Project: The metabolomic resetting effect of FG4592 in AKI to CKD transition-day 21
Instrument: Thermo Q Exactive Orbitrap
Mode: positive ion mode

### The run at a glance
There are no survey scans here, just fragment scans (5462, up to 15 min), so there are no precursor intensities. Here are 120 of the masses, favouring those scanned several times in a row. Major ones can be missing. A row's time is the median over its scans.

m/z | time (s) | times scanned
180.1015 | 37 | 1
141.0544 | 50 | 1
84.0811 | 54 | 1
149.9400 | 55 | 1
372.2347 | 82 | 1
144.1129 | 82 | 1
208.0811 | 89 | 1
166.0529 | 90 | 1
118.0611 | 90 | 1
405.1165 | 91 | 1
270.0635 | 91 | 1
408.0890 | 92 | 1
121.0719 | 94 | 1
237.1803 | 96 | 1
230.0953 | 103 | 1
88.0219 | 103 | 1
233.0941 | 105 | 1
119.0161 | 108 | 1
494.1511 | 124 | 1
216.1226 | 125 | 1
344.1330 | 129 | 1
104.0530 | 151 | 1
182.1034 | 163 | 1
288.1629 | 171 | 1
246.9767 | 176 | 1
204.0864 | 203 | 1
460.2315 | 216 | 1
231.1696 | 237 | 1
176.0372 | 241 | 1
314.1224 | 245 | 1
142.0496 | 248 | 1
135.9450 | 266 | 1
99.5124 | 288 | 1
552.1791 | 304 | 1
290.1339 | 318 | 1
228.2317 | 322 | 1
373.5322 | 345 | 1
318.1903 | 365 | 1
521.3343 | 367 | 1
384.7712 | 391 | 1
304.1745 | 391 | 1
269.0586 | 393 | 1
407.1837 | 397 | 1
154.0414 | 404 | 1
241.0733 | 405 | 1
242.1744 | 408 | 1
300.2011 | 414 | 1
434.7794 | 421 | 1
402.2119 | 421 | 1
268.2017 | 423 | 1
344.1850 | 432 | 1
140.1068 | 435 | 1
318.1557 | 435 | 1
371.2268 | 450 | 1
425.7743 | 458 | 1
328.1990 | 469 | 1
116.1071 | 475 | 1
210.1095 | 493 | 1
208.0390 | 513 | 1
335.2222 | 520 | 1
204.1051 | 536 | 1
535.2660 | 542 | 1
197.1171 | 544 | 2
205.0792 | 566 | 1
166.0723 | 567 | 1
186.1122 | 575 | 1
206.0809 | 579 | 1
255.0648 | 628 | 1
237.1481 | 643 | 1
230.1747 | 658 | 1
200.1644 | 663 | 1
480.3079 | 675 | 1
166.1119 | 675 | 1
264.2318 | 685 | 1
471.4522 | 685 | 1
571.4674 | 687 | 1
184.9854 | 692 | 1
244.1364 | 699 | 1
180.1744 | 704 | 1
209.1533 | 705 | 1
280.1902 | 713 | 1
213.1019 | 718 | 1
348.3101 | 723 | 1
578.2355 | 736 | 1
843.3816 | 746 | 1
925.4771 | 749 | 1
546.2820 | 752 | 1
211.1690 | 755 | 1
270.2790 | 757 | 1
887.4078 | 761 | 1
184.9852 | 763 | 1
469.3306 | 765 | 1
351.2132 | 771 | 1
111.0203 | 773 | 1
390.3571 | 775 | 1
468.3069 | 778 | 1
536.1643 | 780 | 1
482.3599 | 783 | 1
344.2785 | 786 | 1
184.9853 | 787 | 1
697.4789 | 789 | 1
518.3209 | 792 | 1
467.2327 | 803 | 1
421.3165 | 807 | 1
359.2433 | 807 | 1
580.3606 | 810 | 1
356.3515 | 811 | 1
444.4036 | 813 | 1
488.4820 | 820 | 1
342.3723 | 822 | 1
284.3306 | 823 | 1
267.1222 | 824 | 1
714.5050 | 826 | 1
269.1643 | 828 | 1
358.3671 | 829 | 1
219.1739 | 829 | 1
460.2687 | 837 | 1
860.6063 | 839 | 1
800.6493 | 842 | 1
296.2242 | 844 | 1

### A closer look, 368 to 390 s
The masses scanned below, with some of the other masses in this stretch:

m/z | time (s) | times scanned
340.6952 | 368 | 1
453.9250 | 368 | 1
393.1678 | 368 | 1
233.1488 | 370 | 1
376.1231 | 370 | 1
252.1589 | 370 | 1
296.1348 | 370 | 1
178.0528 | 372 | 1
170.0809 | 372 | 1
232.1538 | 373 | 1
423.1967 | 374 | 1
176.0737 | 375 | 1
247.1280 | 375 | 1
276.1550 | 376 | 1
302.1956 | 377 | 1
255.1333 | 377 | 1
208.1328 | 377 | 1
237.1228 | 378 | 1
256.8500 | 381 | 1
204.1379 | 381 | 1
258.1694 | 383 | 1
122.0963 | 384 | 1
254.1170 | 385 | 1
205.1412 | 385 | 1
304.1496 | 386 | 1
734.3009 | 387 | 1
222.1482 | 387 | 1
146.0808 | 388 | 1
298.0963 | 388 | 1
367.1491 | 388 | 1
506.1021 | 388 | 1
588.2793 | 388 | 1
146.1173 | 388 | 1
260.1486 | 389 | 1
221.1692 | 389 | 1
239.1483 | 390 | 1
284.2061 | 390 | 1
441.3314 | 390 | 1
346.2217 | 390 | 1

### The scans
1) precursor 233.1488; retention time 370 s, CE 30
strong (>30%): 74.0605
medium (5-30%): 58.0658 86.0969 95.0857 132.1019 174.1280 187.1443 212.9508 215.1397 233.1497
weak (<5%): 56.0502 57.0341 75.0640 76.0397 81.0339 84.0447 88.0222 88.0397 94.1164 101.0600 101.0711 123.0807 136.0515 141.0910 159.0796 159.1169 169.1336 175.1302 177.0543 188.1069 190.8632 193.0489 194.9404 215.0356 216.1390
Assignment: C10H21N2O4+; most likely C10H20N2O4 as [M+H]+. No structure assigned. Estimated probability 0.97.
Assigned peaks:
- 56.0502 C3H6N+
- 58.0658 C3H8N+
- 74.0605 C3H8NO+
- 86.0969 C5H12N+
- 95.0857 C7H11+
- 132.1019 C6H14NO2+
- 187.1443 C9H19N2O2+ (loss of CH2O2)
- 215.1397 C10H19N2O3+ (loss of H2O)
- 233.1497 C10H21N2O4+ (precursor)

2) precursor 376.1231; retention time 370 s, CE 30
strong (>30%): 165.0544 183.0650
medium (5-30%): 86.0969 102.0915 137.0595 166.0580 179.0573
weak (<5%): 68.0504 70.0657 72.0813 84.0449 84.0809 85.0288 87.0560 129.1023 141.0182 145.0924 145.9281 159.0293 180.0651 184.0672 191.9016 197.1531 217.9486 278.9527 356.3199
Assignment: The ion is C15H22NO10+. Estimated probability 1.00.
Assigned peaks:
- 137.0595 C8H9O2+
- 165.0544 C9H9O3+
- 183.0650 C9H11O4+

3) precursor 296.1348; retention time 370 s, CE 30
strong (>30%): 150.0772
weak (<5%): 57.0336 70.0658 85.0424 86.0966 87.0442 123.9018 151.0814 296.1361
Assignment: Ion C12H18N5O4+; neutral C12H17N5O4, RDBE 7; structure open.
Assigned peaks:
- 150.0772 C6H8N5+
- 296.1361 C12H18N5O4+ (precursor)

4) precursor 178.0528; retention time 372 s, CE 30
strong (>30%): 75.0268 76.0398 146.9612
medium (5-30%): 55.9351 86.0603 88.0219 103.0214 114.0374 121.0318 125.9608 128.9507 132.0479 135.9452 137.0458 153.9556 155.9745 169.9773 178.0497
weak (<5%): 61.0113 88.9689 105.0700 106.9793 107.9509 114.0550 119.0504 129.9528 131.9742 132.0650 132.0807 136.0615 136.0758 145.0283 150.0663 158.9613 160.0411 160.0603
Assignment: C6H12NO3S+; most likely C6H11NO3S as [M+H]+. No structure assigned. Estimated probability 0.99.
Assigned peaks:
- 75.0268 C3H7S+
- 76.0398 C2H6NO2+
- 86.0603 C4H8NO+ (loss of C2H4O2S)
- 88.0219 C3H6NS+ (loss of C3H6O3)
- 88.9689 C2HO2S+ (loss of C4H11NO)
- 103.0214 C4H7OS+ (loss of C2H5NO2)
- 114.0374 C5H8NS+ (loss of CH2O2 + H2O)
- 121.0318 C4H9O2S+ (loss of C2H3NO)
- 132.0479 C5H10NOS+ (loss of CH2O2)

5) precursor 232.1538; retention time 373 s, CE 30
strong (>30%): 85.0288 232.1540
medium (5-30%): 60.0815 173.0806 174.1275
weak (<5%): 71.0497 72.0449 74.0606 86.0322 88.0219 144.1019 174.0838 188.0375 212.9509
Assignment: C11H21NO4, seen as [M+H]+: CAR 4:0.
Assigned peaks:
- 60.0815 C3H10N+
- 71.0497 C4H7O+
- 85.0288 C4H5O2+
- 144.1019 C7H14NO2+ (loss of C4H8O2)
- 173.0806 C8H13O4+ (loss of C3H9N)
- 232.1540 C11H22NO4+ (precursor)

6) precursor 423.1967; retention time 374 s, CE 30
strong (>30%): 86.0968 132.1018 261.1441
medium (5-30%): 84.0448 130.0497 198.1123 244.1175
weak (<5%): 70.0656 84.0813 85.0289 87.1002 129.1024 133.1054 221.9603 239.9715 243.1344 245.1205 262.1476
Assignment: C17H31N2O10+; most likely C17H30N2O10 as [M+H]+. No structure assigned. Estimated probability 0.96. Likely class: Carboxylic acids and derivatives.
Assigned peaks:
- 84.0448 C4H6NO+
- 86.0968 C5H12N+
- 130.0497 C5H8NO3+
- 132.1018 C6H14NO2+
- 198.1123 C10H16NO3+
- 244.1175 C11H18NO5+
- 261.1441 C11H21N2O5+

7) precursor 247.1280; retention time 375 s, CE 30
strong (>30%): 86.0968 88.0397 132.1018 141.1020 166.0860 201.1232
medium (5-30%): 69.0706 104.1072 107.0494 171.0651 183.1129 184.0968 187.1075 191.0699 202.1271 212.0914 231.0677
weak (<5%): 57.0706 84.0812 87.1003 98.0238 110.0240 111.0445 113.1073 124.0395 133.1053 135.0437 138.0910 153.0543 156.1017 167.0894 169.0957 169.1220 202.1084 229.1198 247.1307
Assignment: C10H19N2O5+; most likely C10H18N2O5 as [M+H]+. No structure assigned. Estimated probability 0.99.
Assigned peaks:
- 69.0706 C5H9+
- 86.0968 C5H12N+
- 88.0397 C3H6NO2+
- 104.1072 C5H14NO+
- 107.0494 C7H7O+
- 132.1018 C6H14NO2+
- 135.0437 C8H7O2+
- 141.1020 C7H13N2O+
- 166.0860 C9H12NO2+
- 171.0651 C8H11O4+ (loss of C2H8N2O)
- 183.1129 C9H15N2O2+ (loss of CH2O2 + H2O)
- 184.0968 C9H14NO3+ (loss of CH5NO2)
- 187.1075 C8H15N2O3+ (loss of C2H4O2)
- 201.1232 C9H17N2O3+ (loss of CH2O2)
- 212.0914 C10H14NO4+ (loss of H2O + NH3)
- 247.1307 C10H19N2O5+ (precursor)
Candidates for C10H18N2O5 [M+H]+, with the chance of each:
- 9% Asp-Ile, CCC(C)C(NC(=O)C(N)CC(=O)O)C(=O)O
- 4% aspartylleucine, CC(C)CC(NC(=O)C(N)CC(=O)O)C(=O)O
- 87% other

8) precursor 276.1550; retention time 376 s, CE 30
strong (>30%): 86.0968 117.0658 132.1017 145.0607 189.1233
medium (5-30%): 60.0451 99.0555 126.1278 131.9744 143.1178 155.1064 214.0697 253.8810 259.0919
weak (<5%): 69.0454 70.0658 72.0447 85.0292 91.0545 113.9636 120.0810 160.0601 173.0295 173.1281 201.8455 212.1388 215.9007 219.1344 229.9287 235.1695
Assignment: C11H22N3O5+; most likely C11H21N3O5 as [M+H]+. No structure assigned. Estimated probability 0.96.
Assigned peaks:
- 60.0451 C2H6NO+
- 70.0658 C4H8N+
- 86.0968 C5H12N+
- 99.0555 C4H7N2O+
- 117.0658 C4H9N2O2+
- 120.0810 C8H10N+
- 126.1278 C8H16N+
- 132.1017 C6H14NO2+
- 143.1178 C7H15N2O+
- 145.0607 C5H9N2O3+
- 155.1064 C9H15O2+
- 189.1233 C8H17N2O3+ (loss of C3H5NO2)
- 212.1388 C10H18N3O2+ (loss of CH2O2 + H2O)
Candidates for C11H21N3O5 [M+H]+, with the chance of each:
- 45% Ser-Gly-Leu, CC(C)CC(NC(=O)CNC(=O)C(N)CO)C(=O)O
- 5% Ser-Gly-Ile, CCC(C)C(NC(=O)CNC(=O)C(N)CO)C(=O)O
- 50% other

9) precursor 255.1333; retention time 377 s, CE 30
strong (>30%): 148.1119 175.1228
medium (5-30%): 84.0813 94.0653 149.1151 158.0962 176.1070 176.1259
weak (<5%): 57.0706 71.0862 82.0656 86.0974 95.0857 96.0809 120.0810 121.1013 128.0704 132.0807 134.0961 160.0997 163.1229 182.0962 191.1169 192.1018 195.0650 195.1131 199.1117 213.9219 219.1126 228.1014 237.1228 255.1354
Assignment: Tentatively pyrraline, NC(CCCCn1c(C=O)ccc1CO)C(=O)O (C12H18N2O4, [M+H]+). Estimated probability 0.69. Likely class: Carboxylic acids and derivatives.
Assigned peaks:
- 82.0656 C5H8N+
- 84.0813 C5H10N+
- 94.0653 C6H8N+
- 148.1119 C10H14N+
- 158.0962 C11H12N+
- 163.1229 C10H15N2+ (loss of C2H4O4)
- 175.1228 C11H15N2+ (loss of CH4O4)
- 176.1070 C11H14NO+ (loss of CH5NO3)
- 195.0650 C10H11O4+ (loss of C2H8N2)
- 255.1354 C12H19N2O4+ (precursor)
Candidates for C12H18N2O4 [M+H]+, with the chance of each:
- 69% pyrraline, NC(CCCCn1c(C=O)ccc1CO)C(=O)O
- 4% NC(CCCCc1cc(CO)[nH]c1C=O)C(=O)O
- 27% other

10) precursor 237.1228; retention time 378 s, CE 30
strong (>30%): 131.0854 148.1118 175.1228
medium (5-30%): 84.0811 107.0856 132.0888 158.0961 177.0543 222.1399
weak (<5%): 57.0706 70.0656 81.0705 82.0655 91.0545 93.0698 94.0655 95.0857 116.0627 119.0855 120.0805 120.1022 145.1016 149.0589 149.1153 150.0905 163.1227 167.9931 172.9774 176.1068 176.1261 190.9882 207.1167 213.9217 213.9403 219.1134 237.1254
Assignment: Comes out with scan 9, and the two masses fit one molecule, C12H18N2O4, as [M+H]+ there and [M+H-H2O]+ here. So this ion is probably C12H17N2O3+.
Assigned peaks:
- 84.0811 C5H10N+
- 91.0545 C7H7+
- 94.0655 C6H8N+
- 107.0856 C8H11+
- 131.0854 C10H11+
- 148.1118 C10H14N+ (loss of C2H3NO3)
- 158.0961 C11H12N+ (loss of CH5NO3)
- 175.1228 C11H15N2+ (loss of CH2O3)
- 176.1068 C11H14NO+ (loss of CH3NO2)
- 177.0543 C10H9O3+ (loss of C2H8N2)
- 237.1254 C12H17N2O3+ (precursor)

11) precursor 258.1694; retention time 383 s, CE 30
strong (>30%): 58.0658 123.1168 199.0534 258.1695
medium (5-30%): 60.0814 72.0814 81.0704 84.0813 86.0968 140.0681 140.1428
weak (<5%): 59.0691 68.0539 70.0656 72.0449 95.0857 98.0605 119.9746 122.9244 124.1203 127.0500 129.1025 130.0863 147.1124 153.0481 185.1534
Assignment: The ion is C13H24NO4+. Estimated probability 0.99.
Assigned peaks:
- 58.0658 C3H8N+
- 60.0814 C3H10N+
- 72.0814 C4H10N+
- 81.0704 C6H9+
- 84.0813 C5H10N+
- 86.0968 C5H12N+
- 123.1168 C9H15+
- 140.1428 C9H18N+
- 185.1534 C11H21O2+ (loss of C2H3NO2)
- 258.1695 C13H24NO4+ (precursor)
Candidates for C13H23NO4 [M+H]+, with the chance of each:
- 10% 4-oxo-4-(2,2,6,6-tetramethylpiperidin-4-yl)oxybutanoic acid, CC1(C)CC(OC(=O)CCC(=O)O)CC(C)(C)N1
- 90% other

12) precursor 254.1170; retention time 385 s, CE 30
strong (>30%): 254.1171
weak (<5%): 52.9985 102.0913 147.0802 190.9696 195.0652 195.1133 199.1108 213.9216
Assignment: Ion formula probably C16H16NO2+.

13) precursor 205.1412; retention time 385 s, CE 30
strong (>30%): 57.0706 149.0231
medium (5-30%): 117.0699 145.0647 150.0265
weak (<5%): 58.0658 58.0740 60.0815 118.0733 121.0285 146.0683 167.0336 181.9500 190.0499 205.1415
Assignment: Unknown. The spectrum may be mixed.

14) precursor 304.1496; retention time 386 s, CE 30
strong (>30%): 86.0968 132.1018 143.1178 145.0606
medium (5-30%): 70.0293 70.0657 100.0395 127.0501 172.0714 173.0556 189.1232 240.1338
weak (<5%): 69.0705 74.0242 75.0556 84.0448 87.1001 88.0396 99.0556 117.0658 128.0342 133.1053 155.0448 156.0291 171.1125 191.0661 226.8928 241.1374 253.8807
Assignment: C12H22N3O6+; most likely C12H21N3O6 as [M+H]+. No structure assigned. Estimated probability 0.98. Likely class: Polypeptides.
Assigned peaks:
- 70.0293 C3H4NO+
- 70.0657 C4H8N+
- 86.0968 C5H12N+
- 100.0395 C4H6NO2+
- 127.0501 C5H7N2O2+
- 132.1018 C6H14NO2+
- 143.1178 C7H15N2O+
- 145.0606 C5H9N2O3+
- 155.0448 C6H7N2O3+
- 171.1125 C8H15N2O2+
- 172.0714 C6H10N3O3+
- 173.0556 C6H9N2O4+
- 189.1232 C8H17N2O3+
- 240.1338 C11H18N3O3+ (loss of CH2O2 + H2O)
Candidates for C12H21N3O6 [M+H]+, with the chance of each:
- 16% Asp-Gly-Leu, CC(C)CC(NC(=O)CNC(=O)C(N)CC(=O)O)C(=O)O
- 9% Asp-Gly-Ile, CCC(C)C(NC(=O)CNC(=O)C(N)CC(=O)O)C(=O)O
- 75% other

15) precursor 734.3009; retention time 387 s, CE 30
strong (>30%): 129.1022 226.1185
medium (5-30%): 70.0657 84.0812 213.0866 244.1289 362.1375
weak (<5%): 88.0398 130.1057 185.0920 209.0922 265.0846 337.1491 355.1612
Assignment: The ion is C29H48N7O13S+. Estimated probability 0.95. Likely class: Polypeptides.
Assigned peaks:
- 70.0657 C4H8N+
- 84.0812 C5H10N+
- 129.1022 C6H13N2O+
- 213.0866 C9H13N2O4+
- 226.1185 C10H16N3O3+
- 244.1289 C10H18N3O4+

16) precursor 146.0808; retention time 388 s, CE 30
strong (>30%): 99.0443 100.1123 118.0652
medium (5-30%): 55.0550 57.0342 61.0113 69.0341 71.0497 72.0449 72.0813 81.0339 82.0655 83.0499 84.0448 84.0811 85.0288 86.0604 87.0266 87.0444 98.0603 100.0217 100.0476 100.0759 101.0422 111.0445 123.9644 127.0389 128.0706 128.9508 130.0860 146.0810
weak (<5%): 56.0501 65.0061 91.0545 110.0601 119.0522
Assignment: The ion is C6H12NO3+. A better scan would help confirm this. Estimated probability 0.96. The spectrum may be mixed.
Assigned peaks:
- 55.0550 C4H7+ (loss of C2H5NO3)
- 56.0501 C3H6N+ (loss of C3H6O3)
- 57.0342 C3H5O+ (loss of C3H7NO2)
- 69.0341 C4H5O+ (loss of C2H7NO2)
- 71.0497 C4H7O+ (loss of C2H5NO2)
- 72.0449 C3H6NO+ (loss of C3H6O2)
- 72.0813 C4H10N+ (loss of C2H2O3)
- 81.0339 C5H5O+
- 82.0655 C5H8N+ (loss of CH2O2 + H2O)
- 83.0499 C5H7O+ (loss of CH5NO2)
- 84.0448 C4H6NO+ (loss of C2H6O2)
- 84.0811 C5H10N+ (loss of CH2O3)
- 85.0288 C4H5O2+ (loss of C2H7NO)
- 86.0604 C4H8NO+ (loss of C2H4O2)
- 87.0444 C4H7O2+ (loss of C2H5NO)
- 98.0603 C5H8NO+ (loss of CH4O2)
- 99.0443 C5H7O2+ (loss of CH5NO)
- 100.0759 C5H10NO+ (loss of CH2O2)
- 110.0601 C6H8NO+ (loss of 2 H2O)
- 111.0445 C6H7O2+ (loss of H2O + NH3)
- 128.0706 C6H10NO2+ (loss of H2O)
- 146.0810 C6H12NO3+ (precursor)

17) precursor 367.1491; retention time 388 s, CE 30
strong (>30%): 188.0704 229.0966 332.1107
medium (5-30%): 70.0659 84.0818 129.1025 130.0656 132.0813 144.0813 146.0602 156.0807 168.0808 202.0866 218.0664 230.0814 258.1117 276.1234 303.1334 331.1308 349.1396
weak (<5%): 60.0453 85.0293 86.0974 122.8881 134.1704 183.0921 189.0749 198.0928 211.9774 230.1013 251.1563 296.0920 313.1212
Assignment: [M+H]+ of C17H22N2O7; probably 1-beta-D-Glucopyranosyl-L-tryptophan, NC(Cc1cn(C2OC(CO)C(O)C(O)C2O)c2ccccc12)C(=O)O or a near isomer. Estimated probability 0.84.
Assigned peaks:
- 60.0453 C2H6NO+
- 70.0659 C4H8N+
- 84.0818 C5H10N+
- 129.1025 C6H13N2O+
- 130.0656 C9H8N+
- 132.0813 C9H10N+
- 144.0813 C10H10N+
- 146.0602 C9H8NO+
- 156.0807 C11H10N+
- 168.0808 C12H10N+
- 188.0704 C11H10NO2+
- 202.0866 C12H12NO2+
- 218.0664 C8H12NO6+
- 229.0966 C13H13N2O2+
- 230.0814 C13H12NO3+
- 276.1234 C15H18NO4+ (loss of C2H5NO3)
- 296.0920 C17H14NO4+
- 303.1334 C16H19N2O4+ (loss of CH2O2 + H2O)
- 349.1396 C17H21N2O6+ (loss of H2O)

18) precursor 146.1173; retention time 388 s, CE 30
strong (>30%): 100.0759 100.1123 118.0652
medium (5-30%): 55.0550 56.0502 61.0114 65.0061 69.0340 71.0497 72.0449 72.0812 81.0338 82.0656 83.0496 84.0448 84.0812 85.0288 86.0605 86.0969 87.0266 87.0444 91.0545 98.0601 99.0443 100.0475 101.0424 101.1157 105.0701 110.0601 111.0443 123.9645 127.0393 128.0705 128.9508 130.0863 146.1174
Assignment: The ion is C7H16NO2+. Estimated probability 0.99.
Assigned peaks:
- 55.0550 C4H7+ (loss of C3H9NO2)
- 56.0502 C3H6N+ (loss of C4H10O2)
- 69.0340 C4H5O+
- 71.0497 C4H7O+ (loss of C3H9NO)
- 72.0449 C3H6NO+ (loss of C4H10O)
- 72.0812 C4H10N+ (loss of C3H6O2)
- 82.0656 C5H8N+
- 83.0496 C5H7O+
- 84.0448 C4H6NO+
- 84.0812 C5H10N+ (loss of C2H6O2)
- 86.0605 C4H8NO+ (loss of C3H8O)
- 86.0969 C5H12N+ (loss of C2H4O2)
- 87.0444 C4H7O2+ (loss of C3H9N)
- 98.0601 C5H8NO+
- 100.0759 C5H10NO+ (loss of C2H6O)
- 100.1123 C6H14N+ (loss of CH2O2)
- 130.0863 C6H12NO2+ (loss of CH4)
- 146.1174 C7H16NO2+ (precursor)
Candidates for C7H15NO2 [M+H]+, with the chance of each:
- 10% 2-(ethylamino)-3-methylbutanoic acid, CCNC(C(=O)O)C(C)C
- 9% 2-Aminoheptanoic acid, CCCCCC(N)C(=O)O
- 4% CC(C)CC(C)(N)C(=O)O
- 77% other

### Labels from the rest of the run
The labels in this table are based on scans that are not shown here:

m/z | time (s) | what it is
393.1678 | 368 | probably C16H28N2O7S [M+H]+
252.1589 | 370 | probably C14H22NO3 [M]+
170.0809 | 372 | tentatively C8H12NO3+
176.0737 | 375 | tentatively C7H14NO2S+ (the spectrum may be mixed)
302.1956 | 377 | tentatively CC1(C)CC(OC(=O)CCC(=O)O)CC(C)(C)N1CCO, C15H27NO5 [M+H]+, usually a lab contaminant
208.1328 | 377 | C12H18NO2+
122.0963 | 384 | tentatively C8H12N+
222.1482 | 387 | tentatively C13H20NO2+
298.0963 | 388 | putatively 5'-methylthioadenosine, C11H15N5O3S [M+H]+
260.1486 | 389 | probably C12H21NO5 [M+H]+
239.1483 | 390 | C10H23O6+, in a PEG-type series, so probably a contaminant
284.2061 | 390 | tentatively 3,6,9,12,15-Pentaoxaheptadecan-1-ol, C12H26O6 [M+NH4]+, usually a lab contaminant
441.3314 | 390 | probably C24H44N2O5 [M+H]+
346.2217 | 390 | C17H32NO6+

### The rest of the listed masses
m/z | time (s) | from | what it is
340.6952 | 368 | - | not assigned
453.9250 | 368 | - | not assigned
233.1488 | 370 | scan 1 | probably C10H20N2O4 [M+H]+
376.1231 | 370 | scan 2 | C15H22NO10+
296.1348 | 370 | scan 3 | C12H18N5O4+
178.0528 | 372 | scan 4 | probably C6H11NO3S [M+H]+
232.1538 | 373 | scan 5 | putatively CAR 4:0, C11H21NO4 [M+H]+
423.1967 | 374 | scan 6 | probably C17H30N2O10 [M+H]+
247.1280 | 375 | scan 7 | probably C10H18N2O5 [M+H]+
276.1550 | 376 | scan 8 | probably C11H21N3O5 [M+H]+
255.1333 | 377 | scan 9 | tentatively pyrraline, C12H18N2O4 [M+H]+
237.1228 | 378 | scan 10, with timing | probably [M+H-H2O]+ of the molecule that gives 255.1333 (tentatively pyrraline)
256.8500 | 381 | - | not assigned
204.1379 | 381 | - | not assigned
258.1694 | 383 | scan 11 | C13H24NO4+
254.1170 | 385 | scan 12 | tentatively C16H16NO2+
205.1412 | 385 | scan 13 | not assigned
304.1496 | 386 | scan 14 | probably C12H21N3O6 [M+H]+
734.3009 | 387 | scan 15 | C29H48N7O13S+
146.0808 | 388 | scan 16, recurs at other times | probably C6H12NO3+ (the spectrum may be mixed) (perhaps background, or a peak's tail)
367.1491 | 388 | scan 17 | likely 1-beta-D-Glucopyranosyl-L-tryptophan or an isomer, C17H22N2O7 [M+H]+
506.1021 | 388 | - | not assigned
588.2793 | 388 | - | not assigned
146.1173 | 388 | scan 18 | C7H16NO2+
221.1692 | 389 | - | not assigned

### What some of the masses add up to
- At 377 s, 2 masses probably come from one molecule, tentatively pyrraline (C12H18N2O4): 255.1333 [M+H]+ and 237.1228 [M+H-H2O]+.